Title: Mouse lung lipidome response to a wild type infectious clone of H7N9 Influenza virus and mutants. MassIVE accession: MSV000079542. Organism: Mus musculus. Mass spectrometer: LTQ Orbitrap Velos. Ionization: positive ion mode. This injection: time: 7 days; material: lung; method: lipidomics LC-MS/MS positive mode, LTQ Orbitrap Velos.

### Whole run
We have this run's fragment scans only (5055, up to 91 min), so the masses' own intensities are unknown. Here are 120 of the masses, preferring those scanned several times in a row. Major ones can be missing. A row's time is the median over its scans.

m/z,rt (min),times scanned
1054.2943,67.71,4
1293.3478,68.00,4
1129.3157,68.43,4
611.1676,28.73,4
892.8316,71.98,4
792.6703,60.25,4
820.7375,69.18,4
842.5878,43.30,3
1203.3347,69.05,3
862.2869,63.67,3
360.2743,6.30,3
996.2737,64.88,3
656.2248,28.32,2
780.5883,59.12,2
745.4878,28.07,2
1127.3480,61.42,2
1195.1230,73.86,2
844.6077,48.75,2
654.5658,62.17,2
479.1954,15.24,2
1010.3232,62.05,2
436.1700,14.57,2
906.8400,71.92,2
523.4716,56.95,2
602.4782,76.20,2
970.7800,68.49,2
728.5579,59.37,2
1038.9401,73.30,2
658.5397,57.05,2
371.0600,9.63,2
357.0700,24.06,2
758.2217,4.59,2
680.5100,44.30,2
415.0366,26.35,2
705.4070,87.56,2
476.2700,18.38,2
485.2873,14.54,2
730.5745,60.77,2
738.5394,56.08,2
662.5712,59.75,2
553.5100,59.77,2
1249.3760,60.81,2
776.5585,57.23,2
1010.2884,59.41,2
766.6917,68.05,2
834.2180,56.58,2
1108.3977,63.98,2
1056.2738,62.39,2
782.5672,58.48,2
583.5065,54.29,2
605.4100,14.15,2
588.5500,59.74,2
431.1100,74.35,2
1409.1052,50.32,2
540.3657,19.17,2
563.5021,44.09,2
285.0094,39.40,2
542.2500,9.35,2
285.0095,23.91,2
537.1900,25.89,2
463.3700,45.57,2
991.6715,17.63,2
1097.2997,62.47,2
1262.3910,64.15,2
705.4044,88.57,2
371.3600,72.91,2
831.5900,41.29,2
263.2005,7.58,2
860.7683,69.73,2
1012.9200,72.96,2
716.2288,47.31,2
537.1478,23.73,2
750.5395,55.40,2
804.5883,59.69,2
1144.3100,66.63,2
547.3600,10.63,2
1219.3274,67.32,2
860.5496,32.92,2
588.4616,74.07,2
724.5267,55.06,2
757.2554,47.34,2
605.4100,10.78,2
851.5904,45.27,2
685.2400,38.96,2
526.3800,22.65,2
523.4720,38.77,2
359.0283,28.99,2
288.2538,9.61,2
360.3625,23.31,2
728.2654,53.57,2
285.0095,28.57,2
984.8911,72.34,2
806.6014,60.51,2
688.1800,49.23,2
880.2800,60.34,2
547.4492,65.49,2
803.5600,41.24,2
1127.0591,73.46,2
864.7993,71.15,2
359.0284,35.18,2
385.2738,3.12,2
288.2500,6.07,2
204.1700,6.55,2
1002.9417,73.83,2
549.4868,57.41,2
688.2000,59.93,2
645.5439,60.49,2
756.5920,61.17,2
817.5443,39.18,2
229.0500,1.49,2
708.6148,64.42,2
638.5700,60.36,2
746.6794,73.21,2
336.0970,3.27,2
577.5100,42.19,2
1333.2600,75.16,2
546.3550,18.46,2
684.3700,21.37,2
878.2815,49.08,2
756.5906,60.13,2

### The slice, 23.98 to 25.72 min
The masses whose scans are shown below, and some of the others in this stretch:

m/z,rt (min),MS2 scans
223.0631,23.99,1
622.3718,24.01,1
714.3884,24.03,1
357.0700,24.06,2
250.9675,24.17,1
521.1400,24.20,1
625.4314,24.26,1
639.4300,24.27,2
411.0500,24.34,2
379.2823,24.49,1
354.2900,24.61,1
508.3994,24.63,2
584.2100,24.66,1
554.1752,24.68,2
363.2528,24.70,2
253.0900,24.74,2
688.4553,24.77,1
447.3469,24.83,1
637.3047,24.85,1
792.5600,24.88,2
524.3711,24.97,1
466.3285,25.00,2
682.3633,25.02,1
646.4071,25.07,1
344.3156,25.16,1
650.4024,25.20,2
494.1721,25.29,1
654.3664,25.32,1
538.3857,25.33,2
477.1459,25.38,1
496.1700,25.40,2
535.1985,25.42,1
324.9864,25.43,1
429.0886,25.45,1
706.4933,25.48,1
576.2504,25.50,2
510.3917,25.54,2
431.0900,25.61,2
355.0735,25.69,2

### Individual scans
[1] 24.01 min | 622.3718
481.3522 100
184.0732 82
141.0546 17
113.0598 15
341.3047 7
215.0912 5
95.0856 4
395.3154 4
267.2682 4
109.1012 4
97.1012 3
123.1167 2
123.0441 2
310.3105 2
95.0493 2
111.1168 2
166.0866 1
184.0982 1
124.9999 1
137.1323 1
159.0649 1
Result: Ion formula C30H57NO10P+; adduct and structure open. Confidence 0.99.
Assigned peaks: 95.0856 C7H11+ | 113.0598 C6H9O2+ | 141.0546 C7H9O3+ | 184.0732 C5H15NO4P+ | 215.0912 C10H15O5+ | 267.2682 C18H35O+ | 341.3047 C21H41O3+ | 395.3154 C24H43O4+ | 481.3522 C28H49O6+

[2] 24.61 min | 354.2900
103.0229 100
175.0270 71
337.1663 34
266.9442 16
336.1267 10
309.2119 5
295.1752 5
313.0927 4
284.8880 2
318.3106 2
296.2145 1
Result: Reads as siloxane background ion. A better scan would help confirm this. Confidence 0.93.

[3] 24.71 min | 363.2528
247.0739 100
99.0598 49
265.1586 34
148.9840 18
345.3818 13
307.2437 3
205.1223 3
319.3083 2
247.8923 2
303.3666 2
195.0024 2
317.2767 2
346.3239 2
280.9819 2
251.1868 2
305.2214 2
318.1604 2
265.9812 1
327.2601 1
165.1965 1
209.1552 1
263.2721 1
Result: Ion formula C22H35O4+; adduct and structure open. A better scan would help confirm this. Much of the strong signal is not assigned to this ion.

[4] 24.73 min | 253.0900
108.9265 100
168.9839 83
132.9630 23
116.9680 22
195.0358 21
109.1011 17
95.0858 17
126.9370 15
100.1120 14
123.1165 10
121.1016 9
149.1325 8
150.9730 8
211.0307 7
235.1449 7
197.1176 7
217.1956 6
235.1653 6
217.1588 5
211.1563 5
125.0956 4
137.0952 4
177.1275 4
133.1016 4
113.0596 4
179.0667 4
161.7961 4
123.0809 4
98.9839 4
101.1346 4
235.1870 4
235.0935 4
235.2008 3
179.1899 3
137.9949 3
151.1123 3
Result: By mass alone: 149.1325 C11H17+, 123.1165 C9H15+, 121.1016 C9H13+, 109.1011 C8H13+, 95.0858 C7H11+. No confident formula. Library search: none.

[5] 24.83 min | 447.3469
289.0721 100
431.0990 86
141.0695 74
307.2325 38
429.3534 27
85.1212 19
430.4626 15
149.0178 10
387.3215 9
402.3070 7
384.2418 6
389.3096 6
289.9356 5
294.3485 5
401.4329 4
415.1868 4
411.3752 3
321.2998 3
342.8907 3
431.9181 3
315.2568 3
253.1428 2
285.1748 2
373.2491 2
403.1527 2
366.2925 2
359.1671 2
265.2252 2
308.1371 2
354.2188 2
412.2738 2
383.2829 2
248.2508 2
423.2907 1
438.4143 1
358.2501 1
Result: Best ion formula, uncertain: C28H47O4+. Much of the strong signal is not assigned to this ion.

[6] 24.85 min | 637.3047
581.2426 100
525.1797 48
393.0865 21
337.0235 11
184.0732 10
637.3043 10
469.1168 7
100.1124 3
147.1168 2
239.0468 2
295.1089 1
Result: [M+H]+ of C33H50O8P2; best candidate, uncertain: CC(C)(C)c1ccc(OP2(=O)OCC3(CO2)COP(=O)(Oc2ccc(C(C)(C)C)cc2C(C)(C)C)OC3)c(C(C)(C)C)c1. A better scan would help confirm this. Confidence 0.60.
Possible structures for C33H50O8P2 [M+H]+ (probability): CC(C)(C)c1ccc(OP2(=O)OCC3(CO2)COP(=O)(Oc2ccc(C(C)(C)C)cc2C(C)(C)C)OC3)c(C(C)(C)C)c1, p=0.60 | something else, p=0.40
Assigned peaks: 337.0235 C11H15O8P2+ | 393.0865 C15H23O8P2+ | 469.1168 C21H27O8P2+ | 525.1797 C25H35O8P2+ | 581.2426 C29H43O8P2+ (C4H8 lost) | 637.3043 C33H51O8P2+ (precursor)

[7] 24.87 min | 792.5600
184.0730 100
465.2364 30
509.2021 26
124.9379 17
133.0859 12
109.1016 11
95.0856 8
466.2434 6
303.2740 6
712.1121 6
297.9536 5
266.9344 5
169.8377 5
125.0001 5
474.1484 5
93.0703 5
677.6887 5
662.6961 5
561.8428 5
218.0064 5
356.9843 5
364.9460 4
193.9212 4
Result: By mass alone: 109.1016 C8H13+, 95.0856 C7H11+, 93.0703 C7H9+. No confident formula. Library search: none.

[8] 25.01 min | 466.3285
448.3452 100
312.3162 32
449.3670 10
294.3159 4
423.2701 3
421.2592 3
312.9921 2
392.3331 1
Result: Ion formula C23H49NO6P+; adduct and structure open. A better scan would help confirm this. Much of the strong signal is not assigned to this ion.

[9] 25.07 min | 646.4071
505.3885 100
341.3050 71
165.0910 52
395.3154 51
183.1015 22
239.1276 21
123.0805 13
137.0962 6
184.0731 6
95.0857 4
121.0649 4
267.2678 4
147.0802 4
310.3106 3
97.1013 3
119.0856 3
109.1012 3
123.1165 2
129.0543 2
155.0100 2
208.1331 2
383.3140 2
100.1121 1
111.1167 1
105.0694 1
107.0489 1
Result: Best ion formula, uncertain: C33H61NO9P+. Confidence 0.77.
Assigned peaks: 95.0857 C7H11+ | 123.0805 C8H11O+ | 137.0962 C9H13O+ | 165.0910 C10H13O2+ | 183.1015 C10H15O3+ | 184.0731 C5H15NO4P+ | 239.1276 C13H19O4+ | 341.3050 C21H41O3+ | 395.3154 C24H43O4+ | 505.3885 C31H53O5+

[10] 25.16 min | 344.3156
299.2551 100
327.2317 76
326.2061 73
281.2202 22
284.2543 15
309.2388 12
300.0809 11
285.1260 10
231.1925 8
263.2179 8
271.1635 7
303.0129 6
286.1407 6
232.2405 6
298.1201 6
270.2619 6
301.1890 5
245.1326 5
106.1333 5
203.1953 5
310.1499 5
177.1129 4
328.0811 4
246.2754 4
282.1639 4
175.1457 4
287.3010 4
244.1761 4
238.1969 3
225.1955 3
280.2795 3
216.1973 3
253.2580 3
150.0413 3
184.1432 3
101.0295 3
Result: Best ion formula, uncertain: C20H42NO3+. Much of the strong signal is not assigned to this ion.

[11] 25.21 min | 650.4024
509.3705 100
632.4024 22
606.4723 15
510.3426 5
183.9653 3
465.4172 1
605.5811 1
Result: Ion formula C32H61NO10P+; adduct and structure open. A better scan would help confirm this.

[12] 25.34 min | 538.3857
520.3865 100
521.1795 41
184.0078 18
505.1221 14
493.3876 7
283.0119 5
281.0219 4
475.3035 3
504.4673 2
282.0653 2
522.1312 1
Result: Best ion formula, uncertain: C27H57NO7P+. A better scan would help confirm this. Much of the strong signal is not assigned to this ion.

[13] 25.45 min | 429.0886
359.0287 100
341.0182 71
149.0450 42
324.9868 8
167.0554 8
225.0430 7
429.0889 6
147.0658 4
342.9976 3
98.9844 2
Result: Reads as siloxane background ion. Confidence 0.95.

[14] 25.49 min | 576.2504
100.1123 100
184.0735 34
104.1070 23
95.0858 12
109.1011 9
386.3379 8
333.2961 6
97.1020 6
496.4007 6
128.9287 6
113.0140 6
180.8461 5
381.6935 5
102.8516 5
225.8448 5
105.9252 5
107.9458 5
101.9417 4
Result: By mass alone: 109.1011 C8H13+, 104.1070 C5H14NO+, 100.1123 C6H14N+, 97.1020 C7H13+, 95.0858 C7H11+. Often a marker: 104.1070 (choline); isomers are possible. No confident formula. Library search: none.

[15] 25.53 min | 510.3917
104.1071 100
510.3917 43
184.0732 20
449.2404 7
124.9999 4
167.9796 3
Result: Probably LPC O-18:0, C26H56NO6P, as [M+H]+. Confidence 0.75.
Assigned peaks: 104.1071 C5H14NO+ | 184.0732 C5H15NO4P+ | 510.3917 C26H57NO6P+ (precursor)

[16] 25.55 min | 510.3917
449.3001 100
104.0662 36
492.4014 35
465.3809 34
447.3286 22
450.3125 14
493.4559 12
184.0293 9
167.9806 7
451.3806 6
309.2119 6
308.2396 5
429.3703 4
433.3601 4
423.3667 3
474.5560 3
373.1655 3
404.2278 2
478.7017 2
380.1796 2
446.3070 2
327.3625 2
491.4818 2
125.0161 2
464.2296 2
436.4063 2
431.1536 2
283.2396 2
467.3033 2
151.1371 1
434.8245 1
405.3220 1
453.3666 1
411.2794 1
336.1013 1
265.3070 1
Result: Best ion formula, uncertain: C26H57NO6P+. Much of the strong signal is not assigned to this ion.

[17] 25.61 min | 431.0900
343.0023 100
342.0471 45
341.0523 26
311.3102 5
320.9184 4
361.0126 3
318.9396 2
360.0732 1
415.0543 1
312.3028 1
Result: Candidate ion formulas, none certain: C20H19N2O7S+ 0.39. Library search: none.

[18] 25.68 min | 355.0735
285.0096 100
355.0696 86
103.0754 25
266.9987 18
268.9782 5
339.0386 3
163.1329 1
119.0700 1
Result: Reads as siloxane background ion. Confidence 0.95.

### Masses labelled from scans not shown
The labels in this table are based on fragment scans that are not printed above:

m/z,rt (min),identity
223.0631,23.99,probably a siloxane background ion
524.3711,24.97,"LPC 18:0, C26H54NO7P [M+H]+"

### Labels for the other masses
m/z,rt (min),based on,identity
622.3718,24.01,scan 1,C30H57NO10P+
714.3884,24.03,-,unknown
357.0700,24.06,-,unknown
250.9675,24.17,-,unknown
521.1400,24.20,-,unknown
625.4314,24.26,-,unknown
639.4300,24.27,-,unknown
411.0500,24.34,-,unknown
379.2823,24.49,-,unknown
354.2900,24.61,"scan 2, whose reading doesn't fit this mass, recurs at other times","unknown (perhaps background, or a peak's tail)"
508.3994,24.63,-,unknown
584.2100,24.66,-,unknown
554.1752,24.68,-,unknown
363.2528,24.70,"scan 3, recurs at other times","probably C22H35O4+ (the spectrum may be mixed) (perhaps background, or a peak's tail)"
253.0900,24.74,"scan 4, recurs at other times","unknown (perhaps background, or a peak's tail)"
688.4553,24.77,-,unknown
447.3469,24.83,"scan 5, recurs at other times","tentatively C28H47O4+ (the spectrum may be mixed) (perhaps background, or a peak's tail)"
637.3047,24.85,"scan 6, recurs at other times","tentatively CC(C)(C)c1ccc(OP2(=O)OCC3(CO2)COP(=O)(Oc2ccc(C(C)(C)C)cc2C(C)(C)C)OC3)c(C(C)(C)C)c1, C33H50O8P2 [M+H]+, usually a lab contaminant (perhaps background, or a peak's tail)"
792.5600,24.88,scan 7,unknown
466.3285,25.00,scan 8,probably C23H49NO6P+ (the spectrum may be mixed)
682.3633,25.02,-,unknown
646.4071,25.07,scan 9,tentatively C33H61NO9P+
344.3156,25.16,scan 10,tentatively C20H42NO3+ (the spectrum may be mixed)
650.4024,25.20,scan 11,probably C32H61NO10P+
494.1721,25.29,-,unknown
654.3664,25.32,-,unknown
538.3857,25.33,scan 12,tentatively C27H57NO7P+ (the spectrum may be mixed)
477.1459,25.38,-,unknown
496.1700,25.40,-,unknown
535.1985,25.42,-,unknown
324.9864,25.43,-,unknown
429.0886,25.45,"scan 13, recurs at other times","probably a siloxane background ion (perhaps background, or a peak's tail)"
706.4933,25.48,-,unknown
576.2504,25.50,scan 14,unknown
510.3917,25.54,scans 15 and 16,"likely LPC O-18:0, C26H56NO6P [M+H]+"
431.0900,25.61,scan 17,unknown
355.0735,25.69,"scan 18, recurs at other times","probably a siloxane background ion (perhaps background, or a peak's tail)"